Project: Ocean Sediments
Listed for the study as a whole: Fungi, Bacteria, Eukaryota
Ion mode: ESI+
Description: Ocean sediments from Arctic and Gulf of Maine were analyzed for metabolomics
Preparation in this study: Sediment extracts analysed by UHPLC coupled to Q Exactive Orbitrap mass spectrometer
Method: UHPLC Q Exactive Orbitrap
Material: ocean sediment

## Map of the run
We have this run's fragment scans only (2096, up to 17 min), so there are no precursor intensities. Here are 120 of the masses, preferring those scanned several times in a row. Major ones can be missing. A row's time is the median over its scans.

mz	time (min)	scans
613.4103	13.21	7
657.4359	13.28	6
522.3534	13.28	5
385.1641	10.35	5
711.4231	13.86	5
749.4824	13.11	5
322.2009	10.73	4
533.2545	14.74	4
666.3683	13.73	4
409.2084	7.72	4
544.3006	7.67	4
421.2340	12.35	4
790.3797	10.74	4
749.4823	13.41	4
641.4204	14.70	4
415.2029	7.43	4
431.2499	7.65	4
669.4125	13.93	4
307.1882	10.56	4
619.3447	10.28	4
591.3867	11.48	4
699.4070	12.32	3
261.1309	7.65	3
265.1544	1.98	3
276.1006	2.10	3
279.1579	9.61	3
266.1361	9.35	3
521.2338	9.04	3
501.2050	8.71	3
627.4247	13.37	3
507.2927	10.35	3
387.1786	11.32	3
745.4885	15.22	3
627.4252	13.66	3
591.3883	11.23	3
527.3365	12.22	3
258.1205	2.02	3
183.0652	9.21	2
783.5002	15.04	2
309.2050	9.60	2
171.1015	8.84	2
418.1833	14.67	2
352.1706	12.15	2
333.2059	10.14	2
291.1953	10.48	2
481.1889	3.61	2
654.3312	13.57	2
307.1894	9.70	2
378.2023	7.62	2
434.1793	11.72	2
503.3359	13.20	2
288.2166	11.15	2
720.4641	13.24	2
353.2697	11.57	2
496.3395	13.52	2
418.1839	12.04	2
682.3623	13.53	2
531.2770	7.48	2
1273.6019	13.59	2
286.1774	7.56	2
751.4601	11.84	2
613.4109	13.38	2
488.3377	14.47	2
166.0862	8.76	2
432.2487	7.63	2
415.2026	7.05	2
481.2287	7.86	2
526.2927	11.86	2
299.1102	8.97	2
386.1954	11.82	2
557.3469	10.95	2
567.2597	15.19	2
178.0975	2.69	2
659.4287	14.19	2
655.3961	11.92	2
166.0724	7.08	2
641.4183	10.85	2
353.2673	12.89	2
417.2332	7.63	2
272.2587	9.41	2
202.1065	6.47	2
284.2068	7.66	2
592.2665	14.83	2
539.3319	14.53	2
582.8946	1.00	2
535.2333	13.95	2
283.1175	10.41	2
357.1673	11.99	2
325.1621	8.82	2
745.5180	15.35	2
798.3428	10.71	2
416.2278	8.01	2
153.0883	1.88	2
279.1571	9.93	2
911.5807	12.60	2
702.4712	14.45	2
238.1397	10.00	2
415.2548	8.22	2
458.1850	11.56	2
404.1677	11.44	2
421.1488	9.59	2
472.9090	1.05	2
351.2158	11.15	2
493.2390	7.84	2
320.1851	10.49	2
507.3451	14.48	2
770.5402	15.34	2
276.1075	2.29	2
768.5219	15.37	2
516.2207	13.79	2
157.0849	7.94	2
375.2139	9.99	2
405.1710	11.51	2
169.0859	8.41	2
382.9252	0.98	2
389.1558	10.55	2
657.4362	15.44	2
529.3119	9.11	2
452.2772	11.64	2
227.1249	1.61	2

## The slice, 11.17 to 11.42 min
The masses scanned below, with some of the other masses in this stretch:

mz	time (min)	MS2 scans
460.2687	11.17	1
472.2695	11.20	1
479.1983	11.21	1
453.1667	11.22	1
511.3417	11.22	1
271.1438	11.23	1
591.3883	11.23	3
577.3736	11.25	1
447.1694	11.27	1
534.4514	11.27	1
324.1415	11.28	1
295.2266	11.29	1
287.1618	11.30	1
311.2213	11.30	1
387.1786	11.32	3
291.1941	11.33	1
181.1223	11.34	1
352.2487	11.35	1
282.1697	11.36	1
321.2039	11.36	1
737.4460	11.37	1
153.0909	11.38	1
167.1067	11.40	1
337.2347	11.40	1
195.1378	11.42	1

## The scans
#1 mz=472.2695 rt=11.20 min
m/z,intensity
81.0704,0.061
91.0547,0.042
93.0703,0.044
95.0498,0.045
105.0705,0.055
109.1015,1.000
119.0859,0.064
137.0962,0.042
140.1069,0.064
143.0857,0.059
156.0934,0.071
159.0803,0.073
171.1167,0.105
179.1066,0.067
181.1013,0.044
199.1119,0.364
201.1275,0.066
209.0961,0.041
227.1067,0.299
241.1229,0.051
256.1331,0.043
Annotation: Ion formula C27H38NO6+; adduct and structure open. (p = 0.96).
Assigned peaks:
- m/z 256.1331 C16H18NO2+
- m/z 241.1229 C16H17O2+
- m/z 227.1067 C15H15O2+
- m/z 209.0961 C15H13O+
- m/z 201.1275 C14H17O+
- m/z 199.1119 C14H15O+
- m/z 181.1013 C14H13+
- m/z 179.1066 C11H15O2+
- m/z 171.1167 C13H15+
- m/z 159.0803 C11H11O+
- m/z 143.0857 C11H11+
- m/z 140.1069 C8H14NO+
- m/z 137.0962 C9H13O+
- m/z 119.0859 C9H11+
- m/z 109.1015 C8H13+
- m/z 105.0705 C8H9+
- m/z 95.0498 C6H7O+
- m/z 93.0703 C7H9+
- m/z 91.0547 C7H7+
- m/z 81.0704 C6H9+

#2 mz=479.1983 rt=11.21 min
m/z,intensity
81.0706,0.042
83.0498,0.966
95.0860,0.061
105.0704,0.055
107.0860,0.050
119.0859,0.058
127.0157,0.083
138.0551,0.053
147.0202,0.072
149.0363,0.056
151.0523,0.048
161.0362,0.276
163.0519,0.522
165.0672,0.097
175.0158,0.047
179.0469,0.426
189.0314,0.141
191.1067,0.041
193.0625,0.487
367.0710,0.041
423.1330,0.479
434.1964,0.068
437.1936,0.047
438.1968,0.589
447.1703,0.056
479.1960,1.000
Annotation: By mass alone: 138.0551 C7H8NO2+, 119.0859 C9H11+, 107.0860 C8H11+, 105.0704 C8H9+, 95.0860 C7H11+, 83.0498 C5H7O+. No formula scored well. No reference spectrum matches.

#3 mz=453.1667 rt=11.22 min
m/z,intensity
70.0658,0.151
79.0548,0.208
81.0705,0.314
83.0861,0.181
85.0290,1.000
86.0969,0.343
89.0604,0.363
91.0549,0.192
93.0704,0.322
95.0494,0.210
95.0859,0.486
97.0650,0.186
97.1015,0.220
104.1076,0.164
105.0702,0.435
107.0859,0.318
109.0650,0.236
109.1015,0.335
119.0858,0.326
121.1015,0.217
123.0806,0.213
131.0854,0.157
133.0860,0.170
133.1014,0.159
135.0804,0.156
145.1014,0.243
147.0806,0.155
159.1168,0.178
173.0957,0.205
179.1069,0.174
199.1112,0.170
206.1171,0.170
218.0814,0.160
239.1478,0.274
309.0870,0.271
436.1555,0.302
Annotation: By mass alone: 159.1168 C12H15+, 145.1014 C11H13+, 135.0804 C9H11O+, 133.1014 C10H13+, 133.0860 C6H13O3+, 131.0854 C10H11+, 123.0806 C8H11O+, 121.1015 C9H13+, 119.0858 C9H11+, 109.1015 C8H13+, 109.0650 C7H9O+, 107.0859 C8H11+, 105.0702 C8H9+, 104.1076 C5H14NO+, 97.1015 C7H13+, 97.0650 C6H9O+, 95.0859 C7H11+, 95.0494 C6H7O+, 93.0704 C7H9+, 91.0549 C7H7+, 89.0604 C4H9O2+, 86.0969 C5H12N+, 85.0290 C4H5O2+, 83.0861 C6H11+, 81.0705 C6H9+, 79.0548 C6H7+. Commonly read as 133.0860 (polyethylene glycol unit), 104.1076 (choline), 91.0549 (benzyl or tropylium), though other structures fit. No formula scored well. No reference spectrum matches.

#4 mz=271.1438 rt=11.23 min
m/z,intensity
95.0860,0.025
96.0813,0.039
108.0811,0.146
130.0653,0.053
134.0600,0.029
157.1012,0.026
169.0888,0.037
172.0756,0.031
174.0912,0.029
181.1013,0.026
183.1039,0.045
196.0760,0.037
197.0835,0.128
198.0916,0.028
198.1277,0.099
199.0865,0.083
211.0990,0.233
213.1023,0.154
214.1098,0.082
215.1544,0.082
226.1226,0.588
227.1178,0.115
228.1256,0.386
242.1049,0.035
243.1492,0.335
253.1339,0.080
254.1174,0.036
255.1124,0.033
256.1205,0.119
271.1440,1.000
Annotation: Ion C16H19N2O2+, likely [M+H]+ of C16H18N2O2; structure open. (p = 0.90).
Assigned peaks:
- m/z 271.1440 C16H19N2O2+ (precursor)
- m/z 256.1205 C15H16N2O2+•
- m/z 255.1124 C15H15N2O2+
- m/z 254.1174 C16H16NO2+
- m/z 253.1339 C16H17N2O+
- m/z 243.1492 C15H19N2O+
- m/z 228.1256 C14H16N2O+•
- m/z 227.1178 C14H15N2O+
- m/z 226.1226 C15H16NO+
- m/z 215.1544 C14H19N2+
- m/z 214.1098 C13H14N2O+•
- m/z 213.1023 C13H13N2O+
- m/z 211.0990 C14H13NO+•
- m/z 199.0865 C12H11N2O+
- m/z 198.1277 C14H16N+
- m/z 198.0916 C13H12NO+
- m/z 197.0835 C13H11NO+•
- m/z 196.0760 C13H10NO+
- m/z 181.1013 C14H13+
- m/z 174.0912 C11H12NO+
- m/z 172.0756 C11H10NO+
- m/z 157.1012 C12H13+
- m/z 134.0600 C8H8NO+
- m/z 130.0653 C9H8N+
- m/z 108.0811 C7H10N+
- m/z 96.0813 C6H10N+
- m/z 95.0860 C7H11+

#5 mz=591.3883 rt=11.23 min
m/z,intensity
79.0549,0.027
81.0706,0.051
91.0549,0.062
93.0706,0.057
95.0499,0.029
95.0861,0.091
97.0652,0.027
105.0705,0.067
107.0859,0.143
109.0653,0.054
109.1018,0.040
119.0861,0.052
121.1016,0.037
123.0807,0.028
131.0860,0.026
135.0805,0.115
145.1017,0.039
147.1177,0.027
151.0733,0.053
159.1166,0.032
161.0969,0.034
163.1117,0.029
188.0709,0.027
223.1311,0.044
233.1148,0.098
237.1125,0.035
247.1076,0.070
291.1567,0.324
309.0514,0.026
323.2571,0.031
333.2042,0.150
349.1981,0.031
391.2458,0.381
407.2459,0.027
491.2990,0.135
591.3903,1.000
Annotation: By mass alone: 163.1117 C11H15O+, 145.1017 C11H13+, 135.0805 C9H11O+, 131.0860 C10H11+, 123.0807 C8H11O+, 121.1016 C9H13+, 119.0861 C9H11+, 109.1018 C8H13+, 109.0653 C7H9O+, 107.0859 C8H11+, 105.0705 C8H9+, 97.0652 C6H9O+, 95.0861 C7H11+, 93.0706 C7H9+, 91.0549 C7H7+, 79.0549 C6H7+. Commonly read as 91.0549 (benzyl or tropylium), though other structures fit. No formula scored well. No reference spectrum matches.

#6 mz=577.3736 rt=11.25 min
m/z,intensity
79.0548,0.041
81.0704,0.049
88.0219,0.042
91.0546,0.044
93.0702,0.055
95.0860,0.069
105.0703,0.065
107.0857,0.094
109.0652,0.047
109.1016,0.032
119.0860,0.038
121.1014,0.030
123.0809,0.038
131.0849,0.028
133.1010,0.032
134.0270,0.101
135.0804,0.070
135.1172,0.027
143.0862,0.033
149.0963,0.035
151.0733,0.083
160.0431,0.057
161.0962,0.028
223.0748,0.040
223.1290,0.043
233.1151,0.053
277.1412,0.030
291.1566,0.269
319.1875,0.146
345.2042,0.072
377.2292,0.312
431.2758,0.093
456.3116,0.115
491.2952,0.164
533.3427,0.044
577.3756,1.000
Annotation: By mass alone: 161.0962 C11H13O+, 149.0963 C10H13O+, 143.0862 C11H11+, 135.1172 C10H15+, 135.0804 C9H11O+, 123.0809 C8H11O+, 121.1014 C9H13+, 119.0860 C9H11+, 109.1016 C8H13+, 109.0652 C7H9O+, 107.0857 C8H11+, 105.0703 C8H9+, 95.0860 C7H11+, 93.0702 C7H9+, 91.0546 C7H7+, 81.0704 C6H9+, 79.0548 C6H7+. No formula scored well. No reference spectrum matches.

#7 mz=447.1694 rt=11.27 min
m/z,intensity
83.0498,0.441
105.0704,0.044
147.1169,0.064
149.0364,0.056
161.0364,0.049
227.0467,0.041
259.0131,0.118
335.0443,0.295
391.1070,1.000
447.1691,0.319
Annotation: Neutral losses: C4H8 to 391.1070. By mass alone: 147.1169 C11H15+, 83.0498 C5H7O+. Ranked ion formulas (unconfirmed): C20H33O7P2+, score 0.29. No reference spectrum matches.

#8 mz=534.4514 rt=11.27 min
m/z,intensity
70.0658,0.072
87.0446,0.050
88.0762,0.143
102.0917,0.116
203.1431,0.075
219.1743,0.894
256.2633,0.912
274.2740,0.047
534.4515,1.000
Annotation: Tentative composition C33H60NO4+. (p = 0.52).
Assigned peaks:
- m/z 534.4515 C33H60NO4+ (precursor)
- m/z 274.2740 C16H36NO2+
- m/z 256.2633 C16H34NO+
- m/z 219.1743 C15H23O+
- m/z 203.1431 C14H19O+
- m/z 102.0917 C5H12NO+
- m/z 88.0762 C4H10NO+
- m/z 87.0446 C4H7O2+
- m/z 70.0658 C4H8N+

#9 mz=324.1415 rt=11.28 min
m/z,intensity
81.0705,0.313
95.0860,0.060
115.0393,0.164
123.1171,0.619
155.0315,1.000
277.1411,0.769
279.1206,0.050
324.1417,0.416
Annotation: Ion C14H23NNaO6+, likely [M+Na]+ of C14H23NO6; structure open. (p = 0.97).
Assigned peaks:
- m/z 324.1417 C14H23NNaO6+ (precursor)
- m/z 279.1206 C13H20NaO5+
- m/z 155.0315 C5H8NaO4+
- m/z 123.1171 C9H15+
- m/z 115.0393 C5H7O3+
- m/z 95.0860 C7H11+
- m/z 81.0705 C6H9+

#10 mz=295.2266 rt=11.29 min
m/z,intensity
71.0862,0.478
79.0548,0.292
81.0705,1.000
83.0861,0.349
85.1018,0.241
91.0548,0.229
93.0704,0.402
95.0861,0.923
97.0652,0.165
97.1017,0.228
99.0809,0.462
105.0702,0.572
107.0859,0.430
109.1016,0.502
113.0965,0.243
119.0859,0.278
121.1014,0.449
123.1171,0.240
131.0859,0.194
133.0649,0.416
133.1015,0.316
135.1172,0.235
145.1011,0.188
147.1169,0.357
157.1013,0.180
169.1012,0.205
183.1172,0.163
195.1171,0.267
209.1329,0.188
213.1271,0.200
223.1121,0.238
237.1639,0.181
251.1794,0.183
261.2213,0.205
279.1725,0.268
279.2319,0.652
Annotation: Ion formula C18H31O3+; adduct and structure open. (p = 1.00).
Assigned peaks:
- m/z 157.1013 C12H13+
- m/z 147.1169 C11H15+
- m/z 145.1011 C11H13+
- m/z 135.1172 C10H15+
- m/z 133.1015 C10H13+
- m/z 133.0649 C9H9O+
- m/z 131.0859 C10H11+
- m/z 123.1171 C9H15+
- m/z 121.1014 C9H13+
- m/z 119.0859 C9H11+
- m/z 113.0965 C7H13O+
- m/z 109.1016 C8H13+
- m/z 107.0859 C8H11+
- m/z 105.0702 C8H9+
- m/z 99.0809 C6H11O+
- m/z 97.1017 C7H13+
- m/z 97.0652 C6H9O+
- m/z 95.0861 C7H11+
- m/z 93.0704 C7H9+
- m/z 91.0548 C7H7+
- m/z 85.1018 C6H13+
- m/z 83.0861 C6H11+
- m/z 81.0705 C6H9+
- m/z 79.0548 C6H7+
- m/z 71.0862 C5H11+

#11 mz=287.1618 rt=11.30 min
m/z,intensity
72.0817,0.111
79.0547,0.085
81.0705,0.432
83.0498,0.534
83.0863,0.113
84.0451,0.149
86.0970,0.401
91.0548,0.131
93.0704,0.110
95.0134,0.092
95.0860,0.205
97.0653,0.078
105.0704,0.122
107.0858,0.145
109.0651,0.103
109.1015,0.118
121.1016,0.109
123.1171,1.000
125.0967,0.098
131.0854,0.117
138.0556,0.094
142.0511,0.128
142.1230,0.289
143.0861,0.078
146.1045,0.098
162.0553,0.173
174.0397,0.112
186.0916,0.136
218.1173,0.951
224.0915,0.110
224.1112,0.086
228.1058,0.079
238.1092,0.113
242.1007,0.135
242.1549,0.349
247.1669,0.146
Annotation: By mass alone: 142.1230 C8H16NO+, 138.0556 C7H8NO2+, 131.0854 C10H11+, 125.0967 C8H13O+, 123.1171 C9H15+, 121.1016 C9H13+, 109.1015 C8H13+, 109.0651 C7H9O+, 107.0858 C8H11+, 105.0704 C8H9+, 97.0653 C6H9O+, 95.0860 C7H11+, 95.0134 C5H3O2+, 93.0704 C7H9+, 91.0548 C7H7+, 86.0970 C5H12N+, 84.0451 C4H6NO+, 83.0498 C5H7O+, 81.0705 C6H9+, 79.0547 C6H7+. Commonly read as 86.0970 (leucine or isoleucine immonium), though other structures fit. No formula scored well. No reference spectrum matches.

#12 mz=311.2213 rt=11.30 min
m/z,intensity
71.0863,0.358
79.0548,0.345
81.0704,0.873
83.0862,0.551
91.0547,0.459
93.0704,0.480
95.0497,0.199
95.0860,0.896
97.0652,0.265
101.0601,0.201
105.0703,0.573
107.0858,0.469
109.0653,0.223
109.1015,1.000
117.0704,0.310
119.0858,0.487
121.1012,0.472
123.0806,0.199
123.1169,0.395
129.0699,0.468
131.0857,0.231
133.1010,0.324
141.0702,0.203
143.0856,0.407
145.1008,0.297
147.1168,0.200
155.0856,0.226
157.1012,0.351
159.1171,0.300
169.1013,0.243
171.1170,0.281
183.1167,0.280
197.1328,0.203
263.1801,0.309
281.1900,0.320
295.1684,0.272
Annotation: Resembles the [M+H]+ spectrum of Bufalin (CC12CCC(O)CC1CCC1C2CCC2(C)C(c3ccc(=O)oc3)CCC12O, m/z 387.2530); the precursor differs by -C6H4. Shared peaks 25, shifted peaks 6. Likely C18H30O4, observed as [M+H]+. Treat the relationship as a lead only.
Assigned peaks:
- m/z 197.1328 C15H17+
- m/z 171.1170 C13H15+
- m/z 169.1013 C13H13+
- m/z 159.1171 C12H15+
- m/z 157.1012 C12H13+
- m/z 155.0856 C12H11+
- m/z 147.1168 C11H15+
- m/z 145.1008 C11H13+
- m/z 143.0856 C11H11+
- m/z 133.1010 C10H13+
- m/z 131.0857 C10H11+
- m/z 129.0699 C10H9+
- m/z 123.1169 C9H15+
- m/z 121.1012 C9H13+
- m/z 119.0858 C9H11+
- m/z 117.0704 C9H9+
- m/z 109.1015 C8H13+
- m/z 107.0858 C8H11+
- m/z 105.0703 C8H9+
- m/z 95.0860 C7H11+
- m/z 95.0497 C6H7O+
- m/z 93.0704 C7H9+
- m/z 91.0547 C7H7+
- m/z 83.0862 C6H11+
- m/z 81.0704 C6H9+
- m/z 79.0548 C6H7+
- m/z 71.0863 C5H11+

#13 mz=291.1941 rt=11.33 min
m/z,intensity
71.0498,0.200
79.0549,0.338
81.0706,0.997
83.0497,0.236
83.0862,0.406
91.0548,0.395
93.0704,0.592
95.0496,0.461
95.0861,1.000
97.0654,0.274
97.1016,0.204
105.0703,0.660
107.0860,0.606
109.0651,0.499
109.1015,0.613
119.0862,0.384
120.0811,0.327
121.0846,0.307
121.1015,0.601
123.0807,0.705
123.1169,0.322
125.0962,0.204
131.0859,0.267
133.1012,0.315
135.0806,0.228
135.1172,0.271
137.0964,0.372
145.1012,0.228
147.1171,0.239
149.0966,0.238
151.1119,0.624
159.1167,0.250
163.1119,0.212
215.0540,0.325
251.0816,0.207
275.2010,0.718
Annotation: By mass alone: 163.1119 C11H15O+, 159.1167 C12H15+, 151.1119 C10H15O+, 149.0966 C10H13O+, 147.1171 C11H15+, 145.1012 C11H13+, 137.0964 C9H13O+, 135.1172 C10H15+, 135.0806 C9H11O+, 133.1012 C10H13+, 131.0859 C10H11+, 125.0962 C8H13O+, 123.1169 C9H15+, 123.0807 C8H11O+, 121.1015 C9H13+, 109.1015 C8H13+, 109.0651 C7H9O+, 107.0860 C8H11+, 105.0703 C8H9+, 97.1016 C7H13+, 97.0654 C6H9O+, 95.0861 C7H11+, 95.0496 C6H7O+, 93.0704 C7H9+, 91.0548 C7H7+, 83.0862 C6H11+, 83.0497 C5H7O+. Commonly read as 91.0548 (benzyl or tropylium), though other structures fit. No formula scored well. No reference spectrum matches.

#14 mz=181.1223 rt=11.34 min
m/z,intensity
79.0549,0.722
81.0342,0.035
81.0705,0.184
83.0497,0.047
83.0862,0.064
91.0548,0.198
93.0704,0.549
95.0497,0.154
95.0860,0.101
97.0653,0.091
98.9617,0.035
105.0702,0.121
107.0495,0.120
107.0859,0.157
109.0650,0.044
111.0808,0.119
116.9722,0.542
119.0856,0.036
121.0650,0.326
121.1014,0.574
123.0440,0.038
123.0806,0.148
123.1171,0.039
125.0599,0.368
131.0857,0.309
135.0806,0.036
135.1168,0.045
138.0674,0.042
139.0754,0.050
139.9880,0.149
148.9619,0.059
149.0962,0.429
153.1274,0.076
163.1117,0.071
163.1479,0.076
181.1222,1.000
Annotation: Ion formula C11H17O2+; adduct and structure open. (p = 0.99).
Assigned peaks:
- m/z 181.1222 C11H17O2+ (precursor)
- m/z 163.1117 C11H15O+
- m/z 153.1274 C10H17O+
- m/z 149.0962 C10H13O+
- m/z 139.0754 C8H11O2+
- m/z 135.1168 C10H15+
- m/z 135.0806 C9H11O+
- m/z 131.0857 C10H11+
- m/z 125.0599 C7H9O2+
- m/z 123.1171 C9H15+
- m/z 123.0806 C8H11O+
- m/z 123.0440 C7H7O2+
- m/z 121.1014 C9H13+
- m/z 121.0650 C8H9O+
- m/z 119.0856 C9H11+
- m/z 111.0808 C7H11O+
- m/z 109.0650 C7H9O+
- m/z 107.0859 C8H11+
- m/z 107.0495 C7H7O+
- m/z 105.0702 C8H9+
- m/z 97.0653 C6H9O+
- m/z 95.0860 C7H11+
- m/z 95.0497 C6H7O+
- m/z 93.0704 C7H9+
- m/z 91.0548 C7H7+
- m/z 83.0862 C6H11+
- m/z 83.0497 C5H7O+
- m/z 81.0705 C6H9+
- m/z 81.0342 C5H5O+
- m/z 79.0549 C6H7+

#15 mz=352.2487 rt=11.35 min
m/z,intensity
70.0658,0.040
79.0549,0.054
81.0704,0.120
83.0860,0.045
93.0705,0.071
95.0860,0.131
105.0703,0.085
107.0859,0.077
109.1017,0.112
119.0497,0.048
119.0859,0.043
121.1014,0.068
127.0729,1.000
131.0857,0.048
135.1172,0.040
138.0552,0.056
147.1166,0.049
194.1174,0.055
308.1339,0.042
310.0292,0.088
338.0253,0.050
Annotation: Tentative composition C20H34NO4+. Much of the strong signal is not assigned to this ion.

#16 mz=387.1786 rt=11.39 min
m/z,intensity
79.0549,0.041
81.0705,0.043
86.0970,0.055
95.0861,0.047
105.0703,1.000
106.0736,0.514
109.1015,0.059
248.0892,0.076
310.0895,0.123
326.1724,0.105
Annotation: By mass alone: 109.1015 C8H13+, 105.0703 C8H9+, 86.0970 C5H12N+. No formula scored well. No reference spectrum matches.

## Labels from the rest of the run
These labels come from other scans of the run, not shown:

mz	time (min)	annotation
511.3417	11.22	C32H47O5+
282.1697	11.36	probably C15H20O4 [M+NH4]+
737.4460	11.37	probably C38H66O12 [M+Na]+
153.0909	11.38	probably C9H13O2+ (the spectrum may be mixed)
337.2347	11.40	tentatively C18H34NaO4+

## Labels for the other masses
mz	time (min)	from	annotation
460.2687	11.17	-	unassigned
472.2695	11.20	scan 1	C27H38NO6+
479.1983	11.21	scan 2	unassigned
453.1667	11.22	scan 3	unassigned
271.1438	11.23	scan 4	probably C16H18N2O2 [M+H]+
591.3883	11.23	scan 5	unassigned
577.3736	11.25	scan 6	unassigned
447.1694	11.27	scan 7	unassigned
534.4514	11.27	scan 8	tentatively C33H60NO4+
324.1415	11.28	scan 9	probably C14H23NO6 [M+Na]+
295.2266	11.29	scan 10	C18H31O3+
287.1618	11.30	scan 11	unassigned
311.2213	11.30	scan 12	probably C18H30O4 [M+H]+
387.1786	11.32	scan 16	unassigned
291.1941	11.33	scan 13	unassigned
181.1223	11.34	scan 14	C11H17O2+
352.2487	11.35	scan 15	tentatively C20H34NO4+ (the spectrum may be mixed)
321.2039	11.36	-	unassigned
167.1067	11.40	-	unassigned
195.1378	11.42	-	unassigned